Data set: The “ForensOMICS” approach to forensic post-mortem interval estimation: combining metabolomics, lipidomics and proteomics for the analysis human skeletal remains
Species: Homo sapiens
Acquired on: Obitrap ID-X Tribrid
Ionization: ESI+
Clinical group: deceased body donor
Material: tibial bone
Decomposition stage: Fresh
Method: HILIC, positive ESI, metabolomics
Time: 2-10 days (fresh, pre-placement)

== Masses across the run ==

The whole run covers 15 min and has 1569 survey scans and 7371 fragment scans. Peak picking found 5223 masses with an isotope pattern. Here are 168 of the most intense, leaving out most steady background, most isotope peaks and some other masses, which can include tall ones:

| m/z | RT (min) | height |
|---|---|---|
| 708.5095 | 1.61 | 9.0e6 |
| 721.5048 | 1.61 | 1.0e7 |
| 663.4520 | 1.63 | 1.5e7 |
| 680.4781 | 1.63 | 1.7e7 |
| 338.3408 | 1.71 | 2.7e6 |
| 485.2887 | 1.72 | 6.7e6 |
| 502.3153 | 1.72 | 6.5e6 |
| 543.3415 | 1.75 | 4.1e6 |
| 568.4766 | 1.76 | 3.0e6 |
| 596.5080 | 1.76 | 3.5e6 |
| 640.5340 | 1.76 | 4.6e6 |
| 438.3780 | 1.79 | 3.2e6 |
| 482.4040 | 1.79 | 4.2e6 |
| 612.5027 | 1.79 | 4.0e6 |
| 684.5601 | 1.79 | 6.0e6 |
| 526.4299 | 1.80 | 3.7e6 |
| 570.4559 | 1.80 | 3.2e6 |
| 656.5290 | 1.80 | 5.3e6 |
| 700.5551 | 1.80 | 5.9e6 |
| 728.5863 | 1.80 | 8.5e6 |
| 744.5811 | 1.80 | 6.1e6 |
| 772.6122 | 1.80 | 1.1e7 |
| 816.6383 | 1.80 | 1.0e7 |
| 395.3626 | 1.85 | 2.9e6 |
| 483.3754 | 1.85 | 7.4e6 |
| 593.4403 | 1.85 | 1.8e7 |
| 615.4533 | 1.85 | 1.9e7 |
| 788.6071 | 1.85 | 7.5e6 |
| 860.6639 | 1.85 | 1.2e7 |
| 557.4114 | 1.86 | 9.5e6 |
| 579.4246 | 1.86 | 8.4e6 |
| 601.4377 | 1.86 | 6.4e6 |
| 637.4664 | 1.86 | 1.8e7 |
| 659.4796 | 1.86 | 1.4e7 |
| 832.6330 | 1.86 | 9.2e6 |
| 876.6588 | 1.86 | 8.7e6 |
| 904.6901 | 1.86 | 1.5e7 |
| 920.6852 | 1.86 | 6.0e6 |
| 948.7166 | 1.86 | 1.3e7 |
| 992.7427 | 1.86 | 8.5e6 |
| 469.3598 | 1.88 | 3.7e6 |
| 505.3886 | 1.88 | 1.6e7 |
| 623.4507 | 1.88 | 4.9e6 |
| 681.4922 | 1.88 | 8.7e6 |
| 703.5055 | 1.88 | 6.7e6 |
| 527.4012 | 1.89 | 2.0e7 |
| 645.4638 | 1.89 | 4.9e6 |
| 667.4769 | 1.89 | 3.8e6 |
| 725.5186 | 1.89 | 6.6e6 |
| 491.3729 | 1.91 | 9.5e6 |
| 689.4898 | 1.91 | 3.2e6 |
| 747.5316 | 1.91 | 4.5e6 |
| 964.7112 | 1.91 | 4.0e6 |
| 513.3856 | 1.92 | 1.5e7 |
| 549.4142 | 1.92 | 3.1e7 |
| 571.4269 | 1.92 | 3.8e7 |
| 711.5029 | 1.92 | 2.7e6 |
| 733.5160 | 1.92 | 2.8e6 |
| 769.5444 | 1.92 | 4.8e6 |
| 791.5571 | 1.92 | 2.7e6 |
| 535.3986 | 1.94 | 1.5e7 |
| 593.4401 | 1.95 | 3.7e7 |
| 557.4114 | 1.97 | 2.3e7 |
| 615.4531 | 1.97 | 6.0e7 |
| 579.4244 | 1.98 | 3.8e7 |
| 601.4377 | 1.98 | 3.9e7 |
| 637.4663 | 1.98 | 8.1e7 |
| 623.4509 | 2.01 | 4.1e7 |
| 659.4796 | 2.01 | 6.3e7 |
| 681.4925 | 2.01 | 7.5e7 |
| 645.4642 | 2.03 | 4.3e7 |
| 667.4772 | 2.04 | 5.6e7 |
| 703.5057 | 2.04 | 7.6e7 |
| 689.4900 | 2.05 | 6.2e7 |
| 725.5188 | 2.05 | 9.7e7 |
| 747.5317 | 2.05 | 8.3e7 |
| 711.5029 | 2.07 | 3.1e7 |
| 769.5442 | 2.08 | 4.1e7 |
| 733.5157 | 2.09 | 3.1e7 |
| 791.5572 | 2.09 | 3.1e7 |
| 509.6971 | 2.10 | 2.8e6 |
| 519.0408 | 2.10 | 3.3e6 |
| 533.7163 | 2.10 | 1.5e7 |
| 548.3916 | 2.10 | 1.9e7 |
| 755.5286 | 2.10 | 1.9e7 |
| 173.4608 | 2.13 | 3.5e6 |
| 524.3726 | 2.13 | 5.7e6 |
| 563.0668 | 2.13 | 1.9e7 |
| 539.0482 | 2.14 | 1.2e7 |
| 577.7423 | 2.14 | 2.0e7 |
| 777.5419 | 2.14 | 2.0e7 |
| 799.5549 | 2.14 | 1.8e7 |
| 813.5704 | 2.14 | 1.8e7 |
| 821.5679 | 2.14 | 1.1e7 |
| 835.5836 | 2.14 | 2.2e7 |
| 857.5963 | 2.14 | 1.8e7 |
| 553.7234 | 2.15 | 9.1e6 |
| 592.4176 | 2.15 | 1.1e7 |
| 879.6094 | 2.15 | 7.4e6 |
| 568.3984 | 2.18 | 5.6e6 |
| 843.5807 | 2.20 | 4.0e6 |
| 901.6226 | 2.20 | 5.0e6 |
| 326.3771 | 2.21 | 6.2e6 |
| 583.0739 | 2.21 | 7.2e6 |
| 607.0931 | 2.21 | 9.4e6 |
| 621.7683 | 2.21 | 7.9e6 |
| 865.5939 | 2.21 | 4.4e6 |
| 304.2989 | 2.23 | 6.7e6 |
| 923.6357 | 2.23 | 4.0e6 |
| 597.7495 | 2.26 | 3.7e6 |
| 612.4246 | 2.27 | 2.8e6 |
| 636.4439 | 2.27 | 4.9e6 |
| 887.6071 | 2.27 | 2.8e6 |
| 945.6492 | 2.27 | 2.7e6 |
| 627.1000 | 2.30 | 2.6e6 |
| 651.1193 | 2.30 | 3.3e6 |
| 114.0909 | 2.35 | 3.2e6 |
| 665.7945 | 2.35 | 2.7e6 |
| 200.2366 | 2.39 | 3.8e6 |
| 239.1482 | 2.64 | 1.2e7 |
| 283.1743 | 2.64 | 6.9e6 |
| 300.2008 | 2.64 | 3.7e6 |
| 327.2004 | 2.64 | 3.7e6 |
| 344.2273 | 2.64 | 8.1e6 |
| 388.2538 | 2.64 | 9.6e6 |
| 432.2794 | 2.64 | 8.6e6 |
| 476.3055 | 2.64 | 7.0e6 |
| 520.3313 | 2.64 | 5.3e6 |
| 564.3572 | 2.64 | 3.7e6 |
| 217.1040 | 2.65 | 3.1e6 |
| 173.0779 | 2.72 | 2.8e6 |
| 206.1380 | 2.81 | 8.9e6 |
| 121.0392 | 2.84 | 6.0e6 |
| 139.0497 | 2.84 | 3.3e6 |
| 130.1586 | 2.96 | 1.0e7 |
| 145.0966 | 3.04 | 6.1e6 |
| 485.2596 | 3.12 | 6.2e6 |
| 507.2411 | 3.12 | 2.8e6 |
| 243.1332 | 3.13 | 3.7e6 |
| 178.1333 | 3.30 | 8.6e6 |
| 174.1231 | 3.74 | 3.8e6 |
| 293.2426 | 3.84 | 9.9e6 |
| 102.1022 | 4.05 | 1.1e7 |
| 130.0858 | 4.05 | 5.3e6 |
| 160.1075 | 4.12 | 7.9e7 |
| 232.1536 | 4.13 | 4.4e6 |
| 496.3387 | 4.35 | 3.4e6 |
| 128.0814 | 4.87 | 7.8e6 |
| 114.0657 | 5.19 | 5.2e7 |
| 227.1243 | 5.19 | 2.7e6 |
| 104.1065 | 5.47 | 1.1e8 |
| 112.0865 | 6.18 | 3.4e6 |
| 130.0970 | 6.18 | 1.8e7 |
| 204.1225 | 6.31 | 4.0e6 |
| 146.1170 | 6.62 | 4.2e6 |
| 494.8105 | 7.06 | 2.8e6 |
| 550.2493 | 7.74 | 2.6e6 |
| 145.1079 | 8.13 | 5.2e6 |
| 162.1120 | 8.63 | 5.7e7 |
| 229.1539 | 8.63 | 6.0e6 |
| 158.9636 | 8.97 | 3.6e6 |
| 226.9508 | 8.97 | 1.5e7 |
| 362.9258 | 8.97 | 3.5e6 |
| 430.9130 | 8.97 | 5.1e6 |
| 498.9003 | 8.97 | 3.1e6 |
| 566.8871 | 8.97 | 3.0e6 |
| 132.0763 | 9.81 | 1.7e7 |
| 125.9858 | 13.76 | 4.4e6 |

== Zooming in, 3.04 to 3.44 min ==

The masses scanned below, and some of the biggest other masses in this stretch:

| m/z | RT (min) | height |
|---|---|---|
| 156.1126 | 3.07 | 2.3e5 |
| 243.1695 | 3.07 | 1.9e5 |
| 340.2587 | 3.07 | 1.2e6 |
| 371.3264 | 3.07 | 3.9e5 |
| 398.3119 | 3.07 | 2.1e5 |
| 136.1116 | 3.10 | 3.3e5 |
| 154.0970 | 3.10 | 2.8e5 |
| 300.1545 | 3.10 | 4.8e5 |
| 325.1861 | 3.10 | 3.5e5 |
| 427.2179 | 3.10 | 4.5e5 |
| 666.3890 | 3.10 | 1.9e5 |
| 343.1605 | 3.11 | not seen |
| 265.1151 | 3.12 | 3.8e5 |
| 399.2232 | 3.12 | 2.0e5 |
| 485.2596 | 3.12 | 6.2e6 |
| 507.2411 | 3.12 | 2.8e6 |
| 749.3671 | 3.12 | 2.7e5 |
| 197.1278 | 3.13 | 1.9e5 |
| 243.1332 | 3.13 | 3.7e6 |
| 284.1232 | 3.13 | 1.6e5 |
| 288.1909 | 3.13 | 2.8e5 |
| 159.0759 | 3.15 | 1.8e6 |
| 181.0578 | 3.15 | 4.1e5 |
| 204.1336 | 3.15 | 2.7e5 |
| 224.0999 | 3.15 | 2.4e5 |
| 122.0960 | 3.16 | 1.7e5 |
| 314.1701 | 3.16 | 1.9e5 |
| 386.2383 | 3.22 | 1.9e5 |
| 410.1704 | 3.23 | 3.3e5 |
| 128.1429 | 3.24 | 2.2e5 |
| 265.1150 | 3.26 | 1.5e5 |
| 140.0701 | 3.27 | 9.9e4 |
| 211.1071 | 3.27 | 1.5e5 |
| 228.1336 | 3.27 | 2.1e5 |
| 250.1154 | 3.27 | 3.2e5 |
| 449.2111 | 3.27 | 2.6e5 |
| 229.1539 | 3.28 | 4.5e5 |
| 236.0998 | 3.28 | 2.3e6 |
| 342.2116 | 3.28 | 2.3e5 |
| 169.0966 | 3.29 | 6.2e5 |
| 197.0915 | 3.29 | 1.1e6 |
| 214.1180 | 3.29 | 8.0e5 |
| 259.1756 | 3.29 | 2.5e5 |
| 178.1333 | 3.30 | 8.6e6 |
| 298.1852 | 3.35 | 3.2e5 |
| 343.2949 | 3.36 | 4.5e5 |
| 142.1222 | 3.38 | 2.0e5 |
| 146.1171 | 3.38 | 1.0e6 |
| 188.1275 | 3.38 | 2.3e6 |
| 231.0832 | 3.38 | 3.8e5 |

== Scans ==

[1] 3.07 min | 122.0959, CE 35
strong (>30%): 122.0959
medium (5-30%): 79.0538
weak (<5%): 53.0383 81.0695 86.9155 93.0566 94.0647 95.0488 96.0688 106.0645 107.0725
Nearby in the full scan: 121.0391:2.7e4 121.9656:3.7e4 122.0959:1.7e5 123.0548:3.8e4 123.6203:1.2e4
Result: Ion formula C8H12N+; adduct and structure open. Estimated probability 1.00. Likely class: Pyridines and derivatives.
Peaks: 122.0959: C8H12N+ (precursor); 107.0725: C7H9N+•; 106.0645: C7H8N+; 94.0647: C6H8N+; 93.0566: C6H7N+•; 81.0695: C6H9+; 79.0538: C6H7+; 53.0383: C4H5+

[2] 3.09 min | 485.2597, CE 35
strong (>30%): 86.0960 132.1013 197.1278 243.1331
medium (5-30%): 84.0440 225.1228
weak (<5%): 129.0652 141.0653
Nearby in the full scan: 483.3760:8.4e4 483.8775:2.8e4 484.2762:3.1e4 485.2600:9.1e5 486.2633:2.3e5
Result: Best ion formula, uncertain: C22H37N4O8+. Estimated probability 0.90. Likely class: Carboxylic acids and derivatives.
Peaks: 243.1331: C11H19N2O4+; 225.1228: C11H17N2O3+; 197.1278: C10H17N2O2+; 132.1013: C6H14NO2+; 129.0652: C5H9N2O2+; 86.0960: C5H12N+; 84.0440: C4H6NO+

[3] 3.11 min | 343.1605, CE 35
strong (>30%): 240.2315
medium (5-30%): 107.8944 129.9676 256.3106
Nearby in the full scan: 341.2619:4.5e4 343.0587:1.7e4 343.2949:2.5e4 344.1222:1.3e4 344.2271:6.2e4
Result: Best ion formula, uncertain: C14H23N4O6+. This scan alone may not settle the call. Much of the strong signal is not assigned to this ion.

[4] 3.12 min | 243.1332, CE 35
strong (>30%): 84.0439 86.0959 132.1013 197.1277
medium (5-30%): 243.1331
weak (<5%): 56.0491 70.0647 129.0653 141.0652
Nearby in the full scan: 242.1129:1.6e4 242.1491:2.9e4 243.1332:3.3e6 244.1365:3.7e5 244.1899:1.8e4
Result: Comes out with scan 2, whose fragments include this mass, so it may be a piece broken off in the ion source. Going by this scan only: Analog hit: Pyroglutamylvaline | CC(C)C(NC(=O)C1CCC(=O)N1)C(=O)O | [M+H]+ | delta +14.0157 | +CH2. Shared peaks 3, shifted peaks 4. So [M+H]+ of C11H18N2O4. Reads as one more CH2 (methylated form or homolog). The link is tentative.
Peaks: 243.1331: C11H19N2O4+ (precursor); 197.1277: C10H17N2O2+; 132.1013: C6H14NO2+; 129.0653: C5H9N2O2+; 86.0959: C5H12N+; 84.0439: C4H6NO+; 70.0647: C4H8N+; 56.0491: C3H6N+

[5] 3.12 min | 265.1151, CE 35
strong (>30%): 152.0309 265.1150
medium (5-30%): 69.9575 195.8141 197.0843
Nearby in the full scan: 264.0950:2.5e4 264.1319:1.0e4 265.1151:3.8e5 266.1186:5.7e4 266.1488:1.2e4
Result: Appears at about the same time as scan 4, and the two masses fit one molecule, C11H18N2O4, as [M+H]+ there and [M+Na]+ here. So this ion is probably C11H18N2NaO4+.

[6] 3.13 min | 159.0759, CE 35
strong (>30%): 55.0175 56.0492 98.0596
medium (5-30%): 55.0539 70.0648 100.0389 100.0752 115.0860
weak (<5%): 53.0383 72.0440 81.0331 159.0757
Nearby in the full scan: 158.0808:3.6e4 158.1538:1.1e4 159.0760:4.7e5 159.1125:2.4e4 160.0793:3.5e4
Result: Ion formula C6H11N2O3+; adduct and structure open. Estimated probability 0.99.
Chance of each structure for C6H10N2O3 [M+H]+: (5-oxopyrrolidin-2-yl)methylcarbamic acid, O=C(O)NCC1CCC(=O)N1: 8%; 3-(2-oxo-1,3-oxazolidin-5-yl)propanamide, NC(=O)CCC1CNC(=O)O1: 5%; (6-oxopiperidin-3-yl)carbamic acid, O=C(O)NC1CCC(=O)NC1: 3%; none of these: 84%
Peaks: 159.0757: C6H11N2O3+ (precursor); 115.0860: C5H11N2O+; 100.0752: C5H10NO+; 100.0389: C4H6NO2+; 98.0596: C5H8NO+; 70.0648: C4H8N+; 56.0492: C3H6N+; 55.0539: C4H7+; 55.0175: C3H3O+

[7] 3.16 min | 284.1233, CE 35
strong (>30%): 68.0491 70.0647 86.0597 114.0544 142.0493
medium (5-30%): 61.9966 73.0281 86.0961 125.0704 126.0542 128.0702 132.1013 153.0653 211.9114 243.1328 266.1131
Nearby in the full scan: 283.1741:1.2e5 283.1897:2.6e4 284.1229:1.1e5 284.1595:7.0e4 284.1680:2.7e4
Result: C12H18N3O5+; most likely C12H17N3O5 as [M+H]+. No structure assigned. Estimated probability 0.84. Likely class: Carboxylic acids and derivatives.
Chance of each structure for C12H17N3O5 [M+H]+: O=CN1CC(O)CC1C(=O)NCC(=O)N1CCCC1=O (in silico): 8%; O=C1NCC(=O)N2CC(O)CC2C(=O)N2CC(O)CC12 (in silico): 3%; none of these: 89%
Peaks: 266.1131: C12H16N3O4+; 153.0653: C7H9N2O2+; 142.0493: C6H8NO3+; 132.1013: C6H14NO2+; 128.0702: C6H10NO2+; 126.0542: C6H8NO2+; 125.0704: C6H9N2O+; 114.0544: C5H8NO2+; 86.0961: C5H12N+; 86.0597: C4H8NO+; 73.0281: C3H5O2+; 70.0647: C4H8N+; 68.0491: C4H6N+

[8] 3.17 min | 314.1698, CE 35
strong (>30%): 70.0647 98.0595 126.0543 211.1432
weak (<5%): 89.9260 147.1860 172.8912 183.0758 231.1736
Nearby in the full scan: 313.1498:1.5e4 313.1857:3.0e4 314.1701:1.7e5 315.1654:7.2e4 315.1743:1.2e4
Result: C14H24N3O5+; most likely C14H23N3O5 as [M+H]+. No structure assigned. Estimated probability 0.98.
Chance of each structure for C14H23N3O5 [M+H]+: CC(C)CC(NC(=O)C1CCCN1C=O)C(=O)NCC(=O)O (in silico): 8%; CCC(C)C(NC(=O)C1CCCN1C=O)C(=O)NCC(=O)O (in silico): 8%; none of these: 84%
Peaks: 211.1432: C11H19N2O2+; 183.0758: C8H11N2O3+; 126.0543: C6H8NO2+; 98.0595: C5H8NO+; 70.0647: C4H8N+

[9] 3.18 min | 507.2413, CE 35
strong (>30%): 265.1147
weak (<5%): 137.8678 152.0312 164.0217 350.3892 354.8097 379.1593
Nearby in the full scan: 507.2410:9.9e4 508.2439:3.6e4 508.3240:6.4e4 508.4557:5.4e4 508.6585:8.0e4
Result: Elutes with scan 4, and together they fit one molecule, C11H18N2O4, as [M+H]+ there and [2M+Na]+ here. That would make the ion C22H36N4NaO8+.
Peaks: 379.1593: C17H23N4O6+; 265.1147: C11H18N2NaO4+; 152.0312: C5H7NNaO3+

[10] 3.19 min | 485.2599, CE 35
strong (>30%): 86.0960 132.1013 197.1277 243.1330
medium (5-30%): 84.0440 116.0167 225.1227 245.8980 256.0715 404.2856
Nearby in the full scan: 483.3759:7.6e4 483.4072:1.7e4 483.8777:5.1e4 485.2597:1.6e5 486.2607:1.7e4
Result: Comes out with scan 4, and the two masses fit one molecule, C11H18N2O4, as [M+H]+ there and [2M+H]+ here. So this ion is probably C22H37N4O8+.
Peaks: 243.1330: C11H19N2O4+; 225.1227: C11H17N2O3+; 197.1277: C10H17N2O2+; 132.1013: C6H14NO2+; 86.0960: C5H12N+; 84.0440: C4H6NO+

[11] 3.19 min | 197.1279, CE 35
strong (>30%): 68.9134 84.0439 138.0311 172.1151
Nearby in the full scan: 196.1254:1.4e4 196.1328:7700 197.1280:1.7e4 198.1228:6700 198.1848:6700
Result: Appears at about the same time as scan 4, which has this ion among its fragments, so it may be a piece formed before the scan. Without that clue: Ion formula C10H17N2O2+; adduct and structure open. Much of the strong signal is not assigned to this ion.

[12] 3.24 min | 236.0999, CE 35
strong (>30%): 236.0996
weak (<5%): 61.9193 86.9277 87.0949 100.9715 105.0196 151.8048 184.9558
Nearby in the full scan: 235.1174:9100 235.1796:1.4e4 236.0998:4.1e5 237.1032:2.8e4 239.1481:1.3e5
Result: Ion formula C9H15N3NaO3+; adduct and structure open. This ion alone may not settle the call.

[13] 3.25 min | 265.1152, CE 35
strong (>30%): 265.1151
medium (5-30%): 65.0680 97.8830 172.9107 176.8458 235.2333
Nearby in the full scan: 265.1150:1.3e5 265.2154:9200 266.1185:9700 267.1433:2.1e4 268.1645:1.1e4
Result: Ion formula C11H18N2NaO4+; adduct and structure open. This ion alone may not settle the call.

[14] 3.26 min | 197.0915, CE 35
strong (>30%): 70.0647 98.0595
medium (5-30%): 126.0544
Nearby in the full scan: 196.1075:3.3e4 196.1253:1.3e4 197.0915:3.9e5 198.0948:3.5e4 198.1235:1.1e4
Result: Ion formula C9H13N2O3+; adduct and structure open. Estimated probability 0.99.
Chance of each structure for C9H14N2O4 [M+H-H2O]+: 2-[[2-(2-oxopyrrolidin-1-yl)acetyl]amino]propanoic acid, CC(NC(=O)CN1CCCC1=O)C(=O)O: 23%; none of these: 77%
Peaks: 126.0544: C6H8NO2+; 98.0595: C5H8NO+; 70.0647: C4H8N+

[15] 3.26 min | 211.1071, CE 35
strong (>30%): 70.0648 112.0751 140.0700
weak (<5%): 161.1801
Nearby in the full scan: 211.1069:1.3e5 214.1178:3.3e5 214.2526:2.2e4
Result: Ion formula C10H15N2O3+; adduct and structure open. Estimated probability 0.99. Likely class: Carboxylic acids and derivatives.
Chance of each structure for C10H16N2O4 [M+H-H2O]+: CC(=O)N1CCCC1C(=O)NC(C)C(=O)O (in silico): 15%; none of these: 85%
Peaks: 140.0700: C7H10NO2+; 112.0751: C6H10NO+; 70.0648: C4H8N+

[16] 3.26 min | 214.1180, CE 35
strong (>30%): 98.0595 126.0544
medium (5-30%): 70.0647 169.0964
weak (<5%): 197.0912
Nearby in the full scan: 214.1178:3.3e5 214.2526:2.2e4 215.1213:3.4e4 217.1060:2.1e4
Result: Appears at about the same time as scan 12, and together they fit one molecule, C9H15N3O3, as [M+Na]+ there and [M+H]+ here. The ion is then C9H16N3O3+.
Chance of each structure for C9H15N3O3 [M+H]+: CC(NC(=O)C1CCCN1C=O)C(N)=O (in silico): 13%; 2-[[2-(2-oxopyrrolidin-1-yl)acetyl]amino]propanamide, CC(NC(=O)CN1CCCC1=O)C(N)=O: 8%; none of these: 79%
Peaks: 169.0964: C8H13N2O2+; 126.0544: C6H8NO2+; 98.0595: C5H8NO+; 70.0647: C4H8N+

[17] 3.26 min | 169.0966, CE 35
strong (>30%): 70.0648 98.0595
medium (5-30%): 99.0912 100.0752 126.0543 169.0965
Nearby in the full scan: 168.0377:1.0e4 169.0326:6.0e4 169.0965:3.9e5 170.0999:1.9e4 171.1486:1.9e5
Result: Elutes with scan 16, whose fragments include this mass, so it may be a piece formed before the scan. From this scan alone: Ion formula C8H13N2O2+; adduct and structure open. Estimated probability 1.00.
Peaks: 169.0965: C8H13N2O2+ (precursor); 126.0543: C6H8NO2+; 100.0752: C5H10NO+; 99.0912: C5H11N2+; 98.0595: C5H8NO+; 70.0648: C4H8N+

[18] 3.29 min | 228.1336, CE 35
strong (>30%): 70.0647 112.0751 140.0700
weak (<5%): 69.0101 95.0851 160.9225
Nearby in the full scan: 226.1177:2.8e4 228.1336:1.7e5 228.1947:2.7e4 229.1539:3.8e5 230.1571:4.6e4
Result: C10H18N3O3+; most likely C10H17N3O3 as [M+H]+. No structure assigned. Estimated probability 0.98. Likely class: Carboxylic acids and derivatives.
Chance of each structure for C10H17N3O3 [M+H]+: CC(=O)N1CCCC1C(=O)NC(C)C(N)=O (in silico): 16%; none of these: 84%
Peaks: 140.0700: C7H10NO2+; 112.0751: C6H10NO+; 70.0647: C4H8N+

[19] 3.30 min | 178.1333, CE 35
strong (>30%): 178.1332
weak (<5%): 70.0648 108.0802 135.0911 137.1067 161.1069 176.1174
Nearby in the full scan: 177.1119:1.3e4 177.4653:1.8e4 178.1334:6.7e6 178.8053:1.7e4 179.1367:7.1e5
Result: Ion formula C10H16N3+; adduct and structure open. Estimated probability 1.00.
Peaks: 178.1332: C10H16N3+ (precursor); 161.1069: C10H13N2+; 137.1067: C8H13N2+; 135.0911: C8H11N2+; 108.0802: C7H10N+; 70.0648: C4H8N+

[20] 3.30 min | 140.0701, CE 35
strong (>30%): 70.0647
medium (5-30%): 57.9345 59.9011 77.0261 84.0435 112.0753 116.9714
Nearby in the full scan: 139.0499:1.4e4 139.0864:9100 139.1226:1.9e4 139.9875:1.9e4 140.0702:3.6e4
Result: Appears at about the same time as scan 15, whose fragments include this mass, so it may be a piece broken off in the ion source. Without that clue: Ion formula C7H10NO2+; adduct and structure open. May be an in-source fragment. Estimated probability 1.00.
Peaks: 112.0753: C6H10NO+; 84.0435: C4H6NO+; 77.0261: C5H3N+•; 70.0647: C4H8N+

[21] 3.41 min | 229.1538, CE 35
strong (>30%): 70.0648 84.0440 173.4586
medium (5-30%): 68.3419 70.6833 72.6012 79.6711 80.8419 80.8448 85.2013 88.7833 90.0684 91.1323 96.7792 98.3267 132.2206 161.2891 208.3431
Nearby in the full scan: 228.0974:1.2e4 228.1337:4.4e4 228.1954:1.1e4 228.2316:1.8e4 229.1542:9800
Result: Best ion formula, uncertain: C11H21N2O3+. Much of the strong signal is not assigned to this ion. The spectrum may be mixed.

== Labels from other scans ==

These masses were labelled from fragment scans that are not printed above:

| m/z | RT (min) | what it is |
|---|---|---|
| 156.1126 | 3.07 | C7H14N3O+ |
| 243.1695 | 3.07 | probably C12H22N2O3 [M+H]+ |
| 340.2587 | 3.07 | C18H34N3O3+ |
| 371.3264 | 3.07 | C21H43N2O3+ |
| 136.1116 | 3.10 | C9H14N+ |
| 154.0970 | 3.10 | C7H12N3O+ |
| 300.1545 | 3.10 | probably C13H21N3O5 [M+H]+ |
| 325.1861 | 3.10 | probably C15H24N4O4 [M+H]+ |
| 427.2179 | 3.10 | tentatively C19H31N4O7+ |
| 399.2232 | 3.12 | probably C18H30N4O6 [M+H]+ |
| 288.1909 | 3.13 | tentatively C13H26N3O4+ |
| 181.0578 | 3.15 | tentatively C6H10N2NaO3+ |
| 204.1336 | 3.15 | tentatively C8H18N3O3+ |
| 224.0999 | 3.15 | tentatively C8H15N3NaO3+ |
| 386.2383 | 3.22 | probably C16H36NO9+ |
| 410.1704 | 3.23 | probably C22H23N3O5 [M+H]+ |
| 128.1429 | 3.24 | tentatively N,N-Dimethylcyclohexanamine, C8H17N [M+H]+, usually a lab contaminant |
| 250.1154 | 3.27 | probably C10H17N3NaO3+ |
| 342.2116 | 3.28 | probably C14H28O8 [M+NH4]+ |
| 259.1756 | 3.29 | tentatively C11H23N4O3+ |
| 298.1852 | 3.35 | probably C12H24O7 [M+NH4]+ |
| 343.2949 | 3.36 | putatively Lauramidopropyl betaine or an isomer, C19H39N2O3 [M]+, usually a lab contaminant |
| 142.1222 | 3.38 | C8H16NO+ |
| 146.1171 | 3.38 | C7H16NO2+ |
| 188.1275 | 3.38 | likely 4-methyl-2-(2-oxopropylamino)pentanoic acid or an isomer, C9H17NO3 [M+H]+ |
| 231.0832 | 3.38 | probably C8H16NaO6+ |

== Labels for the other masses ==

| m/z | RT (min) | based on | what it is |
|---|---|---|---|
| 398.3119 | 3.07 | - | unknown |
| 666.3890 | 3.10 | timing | probably [2M+NH4]+ of the molecule that gives 325.1861 (C15H24N4O4) |
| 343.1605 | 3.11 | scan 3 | tentatively C14H23N4O6+ (the spectrum may be mixed) (not in the survey scan, so doubtful) |
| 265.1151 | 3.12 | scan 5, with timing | probably [M+Na]+ of the molecule that gives 243.1332 (C11H18N2O4) |
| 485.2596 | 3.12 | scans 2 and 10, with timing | probably [2M+H]+ of the molecule that gives 243.1332 (C11H18N2O4) |
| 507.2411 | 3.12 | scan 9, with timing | probably [2M+Na]+ of the molecule that gives 243.1332 (C11H18N2O4) |
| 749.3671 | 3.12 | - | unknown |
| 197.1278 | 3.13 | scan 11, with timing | C10H17N2O2+, probably an in-source fragment of the molecule that gives 243.1332 (C11H18N2O4) |
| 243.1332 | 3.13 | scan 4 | probably C11H18N2O4 [M+H]+ |
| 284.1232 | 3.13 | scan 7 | probably C12H17N3O5 [M+H]+ |
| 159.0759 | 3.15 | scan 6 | C6H11N2O3+ |
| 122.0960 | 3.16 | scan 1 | C8H12N+ |
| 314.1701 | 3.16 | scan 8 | probably C14H23N3O5 [M+H]+ |
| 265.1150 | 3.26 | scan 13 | probably C11H18N2NaO4+ |
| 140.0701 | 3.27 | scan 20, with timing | C7H10NO2+, probably an in-source fragment of the molecule that gives 211.1071 (C10H15N2O3+) |
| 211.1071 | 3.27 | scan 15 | C10H15N2O3+ |
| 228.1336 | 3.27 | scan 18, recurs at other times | probably C10H17N3O3 [M+H]+ (perhaps background, or a peak's tail) |
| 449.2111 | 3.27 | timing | probably [2M+Na]+ of the molecule that gives 214.1180 (C9H15N3O3) |
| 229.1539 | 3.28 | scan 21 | tentatively C11H21N2O3+ (the spectrum may be mixed) |
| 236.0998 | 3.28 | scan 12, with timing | probably [M+Na]+ of the molecule that gives 214.1180 (C9H15N3O3) |
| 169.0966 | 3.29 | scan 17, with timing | C8H13N2O2+, probably an in-source fragment of the molecule that gives 214.1180 (C9H15N3O3) |
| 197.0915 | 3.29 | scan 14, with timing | probably [M+H-NH3]+ of the molecule that gives 214.1180 (C9H15N3O3) |
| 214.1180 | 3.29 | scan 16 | probably C9H15N3O3 [M+H]+ |
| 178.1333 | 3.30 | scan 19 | C10H16N3+ |

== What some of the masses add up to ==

- At 3.10 min, 2 masses probably come from one molecule, C15H24N4O4: 325.1861 [M+H]+ and 666.3890 [2M+NH4]+.
- At 3.13 min, 5 masses probably come from one molecule, C11H18N2O4: 243.1332 [M+H]+, 265.1151 [M+Na]+, 485.2596 [2M+H]+, 507.2411 [2M+Na]+ and 197.1278 fragment.
- At 3.29 min, 5 masses probably come from one molecule, C9H15N3O3: 214.1180 [M+H]+, 236.0998 [M+Na]+, 449.2111 [2M+Na]+, 197.0915 [M+H-NH3]+ and 169.0966 fragment.